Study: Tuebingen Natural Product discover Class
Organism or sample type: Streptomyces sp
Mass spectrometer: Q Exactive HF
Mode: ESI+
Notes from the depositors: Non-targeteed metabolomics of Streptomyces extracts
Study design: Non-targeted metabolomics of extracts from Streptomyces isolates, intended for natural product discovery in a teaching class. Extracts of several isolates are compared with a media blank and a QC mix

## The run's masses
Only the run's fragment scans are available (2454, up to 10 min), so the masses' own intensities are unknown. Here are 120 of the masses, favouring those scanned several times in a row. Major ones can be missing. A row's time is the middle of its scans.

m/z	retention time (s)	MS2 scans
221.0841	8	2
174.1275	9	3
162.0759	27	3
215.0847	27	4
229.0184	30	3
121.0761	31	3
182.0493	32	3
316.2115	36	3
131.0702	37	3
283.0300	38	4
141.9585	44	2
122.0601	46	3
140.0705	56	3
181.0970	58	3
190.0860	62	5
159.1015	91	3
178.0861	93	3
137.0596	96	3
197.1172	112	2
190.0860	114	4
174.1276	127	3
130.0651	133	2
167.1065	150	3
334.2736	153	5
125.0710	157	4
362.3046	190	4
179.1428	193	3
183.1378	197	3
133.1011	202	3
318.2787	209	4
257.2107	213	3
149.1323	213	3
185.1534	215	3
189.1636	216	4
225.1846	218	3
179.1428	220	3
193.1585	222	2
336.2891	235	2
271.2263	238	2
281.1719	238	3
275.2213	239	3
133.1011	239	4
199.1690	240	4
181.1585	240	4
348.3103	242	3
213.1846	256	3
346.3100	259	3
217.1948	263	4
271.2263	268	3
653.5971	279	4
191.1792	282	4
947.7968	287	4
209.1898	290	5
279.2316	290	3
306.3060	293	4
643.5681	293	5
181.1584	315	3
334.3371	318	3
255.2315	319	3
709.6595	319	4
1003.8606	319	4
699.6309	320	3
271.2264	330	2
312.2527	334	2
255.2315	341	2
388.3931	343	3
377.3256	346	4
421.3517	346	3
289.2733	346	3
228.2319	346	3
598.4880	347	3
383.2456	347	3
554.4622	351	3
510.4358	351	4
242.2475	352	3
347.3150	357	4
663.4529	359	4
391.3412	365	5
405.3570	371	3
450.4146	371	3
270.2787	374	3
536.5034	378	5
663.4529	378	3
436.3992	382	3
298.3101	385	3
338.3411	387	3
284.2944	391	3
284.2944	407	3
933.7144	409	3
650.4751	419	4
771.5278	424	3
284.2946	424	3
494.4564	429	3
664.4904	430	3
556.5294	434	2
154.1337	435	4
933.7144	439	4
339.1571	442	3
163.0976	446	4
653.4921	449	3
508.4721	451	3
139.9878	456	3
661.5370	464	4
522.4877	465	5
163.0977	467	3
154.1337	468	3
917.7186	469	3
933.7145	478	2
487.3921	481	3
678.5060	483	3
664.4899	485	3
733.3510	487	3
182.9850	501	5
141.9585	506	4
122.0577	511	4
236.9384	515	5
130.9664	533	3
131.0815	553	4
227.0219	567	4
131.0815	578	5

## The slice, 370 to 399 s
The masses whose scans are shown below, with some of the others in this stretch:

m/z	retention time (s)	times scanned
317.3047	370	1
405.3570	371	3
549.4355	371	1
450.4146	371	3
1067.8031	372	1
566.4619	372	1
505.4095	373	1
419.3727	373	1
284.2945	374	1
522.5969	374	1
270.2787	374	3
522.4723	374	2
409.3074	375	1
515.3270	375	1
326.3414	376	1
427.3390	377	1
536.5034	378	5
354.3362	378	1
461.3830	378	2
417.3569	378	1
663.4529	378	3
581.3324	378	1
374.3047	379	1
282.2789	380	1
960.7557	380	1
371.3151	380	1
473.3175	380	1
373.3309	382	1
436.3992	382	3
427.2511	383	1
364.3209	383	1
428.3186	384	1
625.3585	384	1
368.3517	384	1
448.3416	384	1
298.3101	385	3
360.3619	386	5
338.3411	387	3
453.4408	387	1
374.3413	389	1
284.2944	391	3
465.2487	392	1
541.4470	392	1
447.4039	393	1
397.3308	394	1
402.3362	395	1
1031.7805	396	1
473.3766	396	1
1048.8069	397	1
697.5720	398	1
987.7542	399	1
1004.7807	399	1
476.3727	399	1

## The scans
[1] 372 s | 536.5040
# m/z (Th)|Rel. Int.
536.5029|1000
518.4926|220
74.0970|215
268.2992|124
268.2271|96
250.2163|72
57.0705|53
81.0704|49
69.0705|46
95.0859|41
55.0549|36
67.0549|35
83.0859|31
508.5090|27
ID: Composition C34H66NO3+; not identified further.
Structure candidates for C34H65NO3 [M+H]+, most likely first: CCCCCCCCC=CCCCCCCCCNC(=O)CCCCCCCCCCCCCCC(=O)O (in silico), p=20% | none of these, p=80%
Annotated peaks: 55.0549 C4H7+ | 57.0705 C4H9+ | 67.0549 C5H7+ | 69.0705 C5H9+ | 74.0970 C4H12N+ | 81.0704 C6H9+ | 83.0859 C6H11+ | 95.0859 C7H11+ | 250.2163 C16H28NO+ | 268.2271 C16H30NO2+ | 508.5090 C33H66NO2+ loss of CO | 536.5029 C34H66NO3+ precursor

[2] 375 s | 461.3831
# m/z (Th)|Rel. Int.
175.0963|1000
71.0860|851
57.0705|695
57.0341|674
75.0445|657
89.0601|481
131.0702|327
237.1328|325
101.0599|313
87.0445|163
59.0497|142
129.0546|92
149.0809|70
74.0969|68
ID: Composition C26H53O6+; not identified further.
Annotated peaks: 57.0341 C3H5O+ | 57.0705 C4H9+ | 59.0497 C3H7O+ | 71.0860 C5H11+ | 75.0445 C3H7O2+ | 87.0445 C4H7O2+ | 101.0599 C5H9O2+ | 129.0546 C6H9O3+ | 131.0702 C6H11O3+ | 149.0809 C6H13O4+ | 175.0963 C8H15O4+ | 237.1328 C10H21O6+

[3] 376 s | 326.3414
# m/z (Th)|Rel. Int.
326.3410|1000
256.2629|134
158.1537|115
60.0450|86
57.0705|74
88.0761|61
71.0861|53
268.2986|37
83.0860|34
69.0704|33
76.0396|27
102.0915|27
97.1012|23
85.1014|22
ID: Composition C21H44NO+; not identified further.
Annotated peaks: 57.0705 C4H9+ | 60.0450 C2H6NO+ | 69.0704 C5H9+ | 71.0861 C5H11+ | 83.0860 C6H11+ | 85.1014 C6H13+ | 88.0761 C4H10NO+ | 97.1012 C7H13+ | 102.0915 C5H12NO+ | 158.1537 C9H20NO+ | 326.3410 C21H44NO+ precursor

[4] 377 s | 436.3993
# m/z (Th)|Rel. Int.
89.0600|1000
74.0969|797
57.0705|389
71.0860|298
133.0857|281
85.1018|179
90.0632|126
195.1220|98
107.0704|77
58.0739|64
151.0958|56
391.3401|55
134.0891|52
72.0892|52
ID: Composition C24H54NO5+; not identified further.
Annotated peaks: 57.0705 C4H9+ | 71.0860 C5H11+ | 85.1018 C6H13+ | 107.0704 C4H11O3+ | 151.0958 C6H15O4+

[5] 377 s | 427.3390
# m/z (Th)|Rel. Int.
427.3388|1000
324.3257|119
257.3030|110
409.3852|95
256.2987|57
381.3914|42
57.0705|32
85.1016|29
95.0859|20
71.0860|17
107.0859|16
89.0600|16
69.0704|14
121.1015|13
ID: Composition C23H48NaO5+; not identified further. Another ion of the same compound would help confirm this.

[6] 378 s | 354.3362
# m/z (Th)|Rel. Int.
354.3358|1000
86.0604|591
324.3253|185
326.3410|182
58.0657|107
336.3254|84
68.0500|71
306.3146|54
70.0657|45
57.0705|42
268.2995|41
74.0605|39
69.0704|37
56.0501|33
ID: C22H44NO2+; most likely C22H43NO2 as [M+H]+. No structure assigned.
Annotated peaks: 56.0501 C3H6N+ | 57.0705 C4H9+ | 58.0657 C3H8N+ | 68.0500 C4H6N+ | 69.0704 C5H9+ | 70.0657 C4H8N+ | 74.0605 C3H8NO+ | 86.0604 C4H8NO+ | 268.2995 C18H38N+ loss of C4H6O2 | 354.3358 C22H44NO2+ precursor

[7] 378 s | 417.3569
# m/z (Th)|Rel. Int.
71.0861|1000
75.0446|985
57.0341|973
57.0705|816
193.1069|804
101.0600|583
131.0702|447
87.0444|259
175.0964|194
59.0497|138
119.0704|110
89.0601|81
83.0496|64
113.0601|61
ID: C24H49O5+; most likely C24H48O5 as [M+H]+. No structure assigned.
Annotated peaks: 57.0341 C3H5O+ | 57.0705 C4H9+ | 59.0497 C3H7O+ | 71.0861 C5H11+ | 75.0446 C3H7O2+ | 83.0496 C5H7O+ | 87.0444 C4H7O2+ | 101.0600 C5H9O2+ | 113.0601 C6H9O2+ | 119.0704 C5H11O3+ | 131.0702 C6H11O3+ | 175.0964 C8H15O4+ | 193.1069 C8H17O5+

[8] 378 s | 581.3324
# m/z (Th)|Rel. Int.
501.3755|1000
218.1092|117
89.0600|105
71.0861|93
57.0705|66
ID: Low-mass fragments fit 89.0600 C4H9O2+, 71.0861 C5H11+, 57.0705 C4H9+.

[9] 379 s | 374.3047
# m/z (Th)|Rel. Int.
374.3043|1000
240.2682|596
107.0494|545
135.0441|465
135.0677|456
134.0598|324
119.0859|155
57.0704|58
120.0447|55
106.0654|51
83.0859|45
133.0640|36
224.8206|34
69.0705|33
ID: Ion formula probably C24H40NO2+.
Annotated peaks: 57.0704 C4H9+ | 69.0705 C5H9+ | 83.0859 C6H11+ | 106.0654 C7H8N+ | 107.0494 C7H7O+ | 119.0859 C9H11+ | 120.0447 C7H6NO+ | 134.0598 C8H8NO+ | 135.0441 C8H7O2+ | 135.0677 C8H9NO+• | 240.2682 C16H34N+ | 374.3043 C24H40NO2+ precursor

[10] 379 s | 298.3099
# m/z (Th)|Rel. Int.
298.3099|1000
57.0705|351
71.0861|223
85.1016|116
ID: Composition C19H40NO+; not identified further. May be an in-source fragment.
Annotated peaks: 57.0705 C4H9+ | 71.0861 C5H11+ | 85.1016 C6H13+ | 298.3099 C19H40NO+ precursor

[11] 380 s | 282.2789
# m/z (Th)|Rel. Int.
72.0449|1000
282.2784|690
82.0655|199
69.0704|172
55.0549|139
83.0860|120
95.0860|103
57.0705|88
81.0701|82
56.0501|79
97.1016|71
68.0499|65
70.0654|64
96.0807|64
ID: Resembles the [M+H]+ spectrum of pentadec-2-enal oxime (CCCCCCCCCCCCC=CC=NO, m/z 240.2322); the precursor differs by +C3H6. Formula C18H35NO, [M+H]+. Likely change: C3H6 more (longer chain).
Annotated peaks: 55.0549 C4H7+ | 56.0501 C3H6N+ | 57.0705 C4H9+ | 68.0499 C4H6N+ | 69.0704 C5H9+ | 70.0654 C4H8N+ | 72.0449 C3H6NO+ | 81.0701 C6H9+ | 82.0655 C5H8N+ | 83.0860 C6H11+ | 95.0860 C7H11+ | 96.0807 C6H10N+ | 97.1016 C7H13+ | 282.2784 C18H36NO+ precursor

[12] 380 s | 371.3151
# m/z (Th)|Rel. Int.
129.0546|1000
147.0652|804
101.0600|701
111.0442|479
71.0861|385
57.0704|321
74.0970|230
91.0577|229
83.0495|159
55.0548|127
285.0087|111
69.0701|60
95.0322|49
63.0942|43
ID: [M+H]+ of C22H42O4, probably Di(2-ethylhexyl) adipate, CCCCC(CC)COC(=O)CCCCC(=O)OCC(CC)CCCC.
Structure candidates for C22H42O4 [M+H]+, most likely first: Di(2-ethylhexyl) adipate, CCCCC(CC)COC(=O)CCCCC(=O)OCC(CC)CCCC, p=87% | none of these, p=13%
Annotated peaks: 55.0548 C4H7+ | 57.0704 C4H9+ from *CCCC | 69.0701 C5H9+ | 71.0861 C5H11+ | 83.0495 C5H7O+ | 101.0600 C5H9O2+ | 111.0442 C6H7O2+ | 129.0546 C6H9O3+ | 147.0652 C6H11O4+

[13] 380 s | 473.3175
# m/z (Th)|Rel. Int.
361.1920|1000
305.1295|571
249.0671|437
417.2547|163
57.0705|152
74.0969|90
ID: C29H46O3P+; most likely C29H45O3P as [M+H]+. No structure assigned.

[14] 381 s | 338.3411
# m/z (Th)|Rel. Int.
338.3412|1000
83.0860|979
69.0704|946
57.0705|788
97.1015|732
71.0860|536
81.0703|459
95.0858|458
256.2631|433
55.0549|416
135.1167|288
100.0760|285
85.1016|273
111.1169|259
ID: C22H44NO+; most likely C22H43NO as [M+H]+. No structure assigned.
Annotated peaks: 55.0549 C4H7+ | 57.0705 C4H9+ | 69.0704 C5H9+ | 71.0860 C5H11+ | 81.0703 C6H9+ | 83.0860 C6H11+ | 85.1016 C6H13+ | 95.0858 C7H11+ | 97.1015 C7H13+ | 100.0760 C5H10NO+ | 111.1169 C8H15+ | 135.1167 C10H15+ | 256.2631 C16H34NO+ loss of C6H10 | 338.3412 C22H44NO+ precursor

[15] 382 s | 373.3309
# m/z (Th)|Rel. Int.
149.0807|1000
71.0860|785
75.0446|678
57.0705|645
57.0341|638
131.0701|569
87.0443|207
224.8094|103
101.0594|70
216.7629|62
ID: C22H45O4+; most likely C22H44O4 as [M+H]+. No structure assigned.
Structure candidates for C22H44O4 [M+H]+, most likely first: CCCCCCCCCCCCCCCCOCC(O)COCC1CO1 (in silico), p=7% | none of these, p=93%
Annotated peaks: 57.0341 C3H5O+ | 57.0705 C4H9+ | 71.0860 C5H11+ | 75.0446 C3H7O2+ | 87.0443 C4H7O2+ | 101.0594 C5H9O2+ | 131.0701 C6H11O3+ | 149.0807 C6H13O4+

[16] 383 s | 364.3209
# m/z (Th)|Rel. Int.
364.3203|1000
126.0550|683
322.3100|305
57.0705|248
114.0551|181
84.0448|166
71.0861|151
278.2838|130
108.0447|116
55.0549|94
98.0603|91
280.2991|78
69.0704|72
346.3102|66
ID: Composition C23H42NO2+; not identified further.
Annotated peaks: 55.0549 C4H7+ | 57.0705 C4H9+ | 69.0704 C5H9+ | 71.0861 C5H11+ | 84.0448 C4H6NO+ | 98.0603 C5H8NO+ | 108.0447 C6H6NO+ | 114.0551 C5H8NO2+ | 126.0550 C6H8NO2+ | 346.3102 C23H40NO+ loss of H2O | 364.3203 C23H42NO2+ precursor

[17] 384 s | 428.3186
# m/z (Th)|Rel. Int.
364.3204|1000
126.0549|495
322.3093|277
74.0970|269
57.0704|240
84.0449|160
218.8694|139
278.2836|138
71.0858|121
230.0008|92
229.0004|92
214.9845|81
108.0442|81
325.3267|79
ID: Low-mass fragments fit 126.0549 C6H8NO2+, 108.0442 C6H6NO+, 84.0449 C4H6NO+, 74.0970 C4H12N+, 71.0858 C5H11+, 57.0704 C4H9+.

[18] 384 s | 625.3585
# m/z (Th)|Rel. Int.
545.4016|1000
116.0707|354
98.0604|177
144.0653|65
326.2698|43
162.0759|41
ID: Low-mass fragments fit 116.0707 C5H10NO2+, 98.0604 C5H8NO+.

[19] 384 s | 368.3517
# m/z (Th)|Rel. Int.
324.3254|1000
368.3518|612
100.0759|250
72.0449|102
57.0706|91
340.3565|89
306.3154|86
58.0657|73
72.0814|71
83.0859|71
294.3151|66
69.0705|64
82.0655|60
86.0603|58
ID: Composition C23H46NO2+; not identified further.

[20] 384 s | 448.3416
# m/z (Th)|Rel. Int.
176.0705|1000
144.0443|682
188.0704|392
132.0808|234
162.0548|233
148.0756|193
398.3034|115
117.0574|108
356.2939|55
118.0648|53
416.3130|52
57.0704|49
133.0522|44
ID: Ion formula probably C27H46NO4+.
Annotated peaks: 57.0704 C4H9+ | 117.0574 C8H7N+• | 118.0648 C8H8N+ | 132.0808 C9H10N+ | 144.0443 C9H6NO+ | 148.0756 C9H10NO+ | 162.0548 C9H8NO2+ | 176.0705 C10H10NO2+ | 188.0704 C11H10NO2+

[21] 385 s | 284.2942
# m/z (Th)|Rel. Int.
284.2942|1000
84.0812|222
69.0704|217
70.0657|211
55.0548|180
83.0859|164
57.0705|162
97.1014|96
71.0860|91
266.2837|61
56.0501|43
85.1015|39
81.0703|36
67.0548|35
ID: C18H38NO+; most likely C18H37NO as [M+H]+. No structure assigned.
Structure candidates for C18H37NO [M+H]+, most likely first: N-octadecylidenehydroxylamine, CCCCCCCCCCCCCCCCCC=NO, p=18% | none of these, p=82%
Annotated peaks: 55.0548 C4H7+ | 56.0501 C3H6N+ | 57.0705 C4H9+ | 67.0548 C5H7+ | 69.0704 C5H9+ | 70.0657 C4H8N+ | 71.0860 C5H11+ | 81.0703 C6H9+ | 83.0859 C6H11+ | 84.0812 C5H10N+ | 85.1015 C6H13+ | 97.1014 C7H13+ | 284.2942 C18H38NO+ precursor

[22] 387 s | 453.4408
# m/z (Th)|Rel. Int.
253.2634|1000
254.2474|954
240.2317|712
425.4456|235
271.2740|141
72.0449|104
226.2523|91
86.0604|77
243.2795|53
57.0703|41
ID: C28H57N2O2+; most likely C28H56N2O2 as [M+H]+. No structure assigned.
Annotated peaks: 57.0703 C4H9+ | 72.0449 C3H6NO+ | 86.0604 C4H8NO+ | 240.2317 C15H30NO+ | 243.2795 C15H35N2+ | 253.2634 C16H33N2+ | 254.2474 C16H32NO+ | 271.2740 C16H35N2O+

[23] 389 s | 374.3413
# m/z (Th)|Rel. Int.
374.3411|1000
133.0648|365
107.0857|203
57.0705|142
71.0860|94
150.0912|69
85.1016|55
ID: C25H44NO+; most likely C25H43NO as [M+H]+. No structure assigned.
Structure candidates for C25H43NO [M+H]+, most likely first: N-hexadecyl-2,4-dimethylbenzamide, CCCCCCCCCCCCCCCCNC(=O)c1ccc(C)cc1C, p=13% | CCCCCCCCCCCCCCCCNC(=O)c1cc(C)cc(C)c1 (in silico), p=4% | CCCCCCCCCCCCCCCCNC(=O)c1cccc(C)c1C (in silico), p=4% | none of these, p=79%
Annotated peaks: 57.0705 C4H9+ | 71.0860 C5H11+ | 85.1016 C6H13+ | 107.0857 C8H11+ | 133.0648 C9H9O+ | 150.0912 C9H12NO+ | 374.3411 C25H44NO+ precursor

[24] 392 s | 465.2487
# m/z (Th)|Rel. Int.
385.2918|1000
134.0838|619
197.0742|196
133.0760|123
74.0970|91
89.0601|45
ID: Low-mass fragments fit 133.0760 C8H9N2+, 74.0970 C4H12N+.

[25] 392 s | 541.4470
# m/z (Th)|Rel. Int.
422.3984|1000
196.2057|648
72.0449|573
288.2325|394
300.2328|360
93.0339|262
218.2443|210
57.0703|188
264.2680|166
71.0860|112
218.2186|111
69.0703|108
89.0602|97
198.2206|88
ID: Low-mass fragments fit 93.0339 C6H5O+, 89.0602 C4H9O2+, 72.0449 C3H6NO+, 71.0860 C5H11+, 69.0703 C5H9+, 57.0703 C4H9+.

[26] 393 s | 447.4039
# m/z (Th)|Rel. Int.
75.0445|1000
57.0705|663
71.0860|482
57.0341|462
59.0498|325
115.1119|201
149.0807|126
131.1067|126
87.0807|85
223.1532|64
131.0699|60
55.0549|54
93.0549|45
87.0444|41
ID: C26H55O5+; most likely C26H54O5 as [M+H]+. No structure assigned.
Annotated peaks: 55.0549 C4H7+ | 57.0341 C3H5O+ | 57.0705 C4H9+ | 59.0498 C3H7O+ | 71.0860 C5H11+ | 75.0445 C3H7O2+ | 87.0444 C4H7O2+ | 87.0807 C5H11O+ | 93.0549 C3H9O3+ | 115.1119 C7H15O+ | 131.0699 C6H11O3+ | 131.1067 C7H15O2+ | 149.0807 C6H13O4+

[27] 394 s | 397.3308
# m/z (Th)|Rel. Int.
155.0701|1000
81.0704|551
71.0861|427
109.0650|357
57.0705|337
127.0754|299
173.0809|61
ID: C24H45O4+; most likely C24H44O4 as [M+H]+. No structure assigned.
Structure candidates for C24H44O4 [M+H]+, most likely first: bis(2-ethylhexyl) cyclohexane-1,2-dicarboxylate, CCCCC(CC)COC(=O)C1CCCCC1C(=O)OCC(CC)CCCC, p=17% | bis(6-methylheptyl) cyclohexane-1,2-dicarboxylate, CC(C)CCCCCOC(=O)C1CCCCC1C(=O)OCCCCCC(C)C, p=13% | bis(2-ethylhexyl) 2-methyl-5-methylidenehexanedioate, C=C(CCC(C)C(=O)OCC(CC)CCCC)C(=O)OCC(CC)CCCC, p=3% | none of these, p=67%
Annotated peaks: 57.0705 C4H9+ | 71.0861 C5H11+ | 81.0704 C6H9+ | 109.0650 C7H9O+ | 127.0754 C7H11O2+ | 155.0701 C8H11O3+ | 173.0809 C8H13O4+

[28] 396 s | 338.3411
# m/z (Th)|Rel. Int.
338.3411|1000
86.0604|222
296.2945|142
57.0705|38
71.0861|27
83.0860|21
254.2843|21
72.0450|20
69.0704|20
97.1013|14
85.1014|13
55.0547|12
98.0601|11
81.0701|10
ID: C22H44NO+; most likely C22H43NO as [M+H]+. No structure assigned.
Annotated peaks: 55.0547 C4H7+ | 57.0705 C4H9+ | 69.0704 C5H9+ | 71.0861 C5H11+ | 72.0450 C3H6NO+ | 81.0701 C6H9+ | 83.0860 C6H11+ | 85.1014 C6H13+ | 86.0604 C4H8NO+ | 97.1013 C7H13+ | 98.0601 C5H8NO+ | 254.2843 C17H36N+ loss of C5H8O | 296.2945 C19H38NO+ loss of C3H6 | 338.3411 C22H44NO+ precursor

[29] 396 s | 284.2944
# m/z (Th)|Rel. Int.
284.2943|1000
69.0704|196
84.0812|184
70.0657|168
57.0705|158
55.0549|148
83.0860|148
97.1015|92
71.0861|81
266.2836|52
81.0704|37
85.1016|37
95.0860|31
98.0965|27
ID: C18H38NO+; most likely C18H37NO as [M+H]+. No structure assigned.
Structure candidates for C18H37NO [M+H]+, most likely first: N-octadecylidenehydroxylamine, CCCCCCCCCCCCCCCCCC=NO, p=18% | none of these, p=82%
Annotated peaks: 55.0549 C4H7+ | 57.0705 C4H9+ | 69.0704 C5H9+ | 70.0657 C4H8N+ | 71.0861 C5H11+ | 81.0704 C6H9+ | 83.0860 C6H11+ | 84.0812 C5H10N+ | 85.1016 C6H13+ | 95.0860 C7H11+ | 97.1015 C7H13+ | 98.0965 C6H12N+ | 284.2943 C18H38NO+ precursor

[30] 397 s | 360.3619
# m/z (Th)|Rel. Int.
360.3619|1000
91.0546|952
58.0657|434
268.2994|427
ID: Cetalkonium, CCCCCCCCCCCCCCCC[N+](C)(C)Cc1ccccc1 or a close isomer (C25H46N, [M]+).
Annotated peaks: 58.0657 C3H8N+ | 91.0546 C7H7+ | 360.3619 C25H46N+ precursor

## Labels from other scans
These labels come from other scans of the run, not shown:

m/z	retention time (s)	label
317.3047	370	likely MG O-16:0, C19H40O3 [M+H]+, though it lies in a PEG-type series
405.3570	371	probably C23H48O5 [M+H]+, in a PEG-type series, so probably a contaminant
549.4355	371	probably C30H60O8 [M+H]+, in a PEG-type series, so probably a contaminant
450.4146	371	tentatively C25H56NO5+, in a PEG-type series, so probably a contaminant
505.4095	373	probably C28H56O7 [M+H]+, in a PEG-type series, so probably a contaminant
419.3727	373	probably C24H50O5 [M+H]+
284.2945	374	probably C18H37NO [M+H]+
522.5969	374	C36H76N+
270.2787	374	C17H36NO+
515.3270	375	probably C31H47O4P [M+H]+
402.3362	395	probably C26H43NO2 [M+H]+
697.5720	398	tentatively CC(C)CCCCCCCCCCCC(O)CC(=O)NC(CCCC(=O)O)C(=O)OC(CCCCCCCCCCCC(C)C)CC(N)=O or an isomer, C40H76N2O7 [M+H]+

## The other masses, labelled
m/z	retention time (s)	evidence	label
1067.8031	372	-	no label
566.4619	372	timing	probably [M+NH4]+ of the molecule that gives 549.4355 (C30H60O8), in a PEG-type series, so probably a contaminant
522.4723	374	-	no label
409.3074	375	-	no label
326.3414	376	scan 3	C21H44NO+
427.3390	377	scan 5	probably C23H48NaO5+
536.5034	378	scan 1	C34H66NO3+
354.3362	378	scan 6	probably C22H43NO2 [M+H]+
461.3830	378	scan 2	C26H53O6+, in a PEG-type series, so probably a contaminant
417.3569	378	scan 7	probably C24H48O5 [M+H]+, in a PEG-type series, so probably a contaminant
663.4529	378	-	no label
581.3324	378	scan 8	no label
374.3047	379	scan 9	tentatively C24H40NO2+
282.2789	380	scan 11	probably C18H35NO [M+H]+
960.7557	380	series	probably an ethoxylated polymer, in a series with steps of C2H4O
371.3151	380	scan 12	likely Di(2-ethylhexyl) adipate, C22H42O4 [M+H]+, usually a lab contaminant
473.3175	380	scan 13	probably C29H45O3P [M+H]+
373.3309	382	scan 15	probably C22H44O4 [M+H]+, in a PEG-type series, so probably a contaminant
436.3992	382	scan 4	C24H54NO5+
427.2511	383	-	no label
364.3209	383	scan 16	C23H42NO2+
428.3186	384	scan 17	no label
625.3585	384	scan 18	no label
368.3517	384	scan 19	probably C23H46NO2+
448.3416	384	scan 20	tentatively C27H46NO4+
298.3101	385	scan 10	C19H40NO+
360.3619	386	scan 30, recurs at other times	Cetalkonium or an isomer, C25H46N [M]+, usually a lab contaminant (perhaps background, or a peak's tail)
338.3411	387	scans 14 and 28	probably C22H43NO [M+H]+
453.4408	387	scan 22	probably C28H56N2O2 [M+H]+
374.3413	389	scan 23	probably C25H43NO [M+H]+
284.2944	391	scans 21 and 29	probably C18H37NO [M+H]+
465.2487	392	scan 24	no label
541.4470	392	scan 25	no label
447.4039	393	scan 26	probably C26H54O5 [M+H]+
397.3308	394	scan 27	probably C24H44O4 [M+H]+
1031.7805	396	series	probably an ethoxylated polymer, in a series with steps of C2H4O
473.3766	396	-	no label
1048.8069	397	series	probably an ethoxylated polymer, in a series with steps of C2H4O
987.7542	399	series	probably an ethoxylated polymer, in a series with steps of C2H4O
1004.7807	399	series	probably an ethoxylated polymer, in a series with steps of C2H4O
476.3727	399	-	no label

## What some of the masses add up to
- At 371 s, 2 masses probably come from one molecule, C30H60O8, in a PEG-type series, so probably a contaminant: 549.4355 [M+H]+ and 566.4619 [M+NH4]+.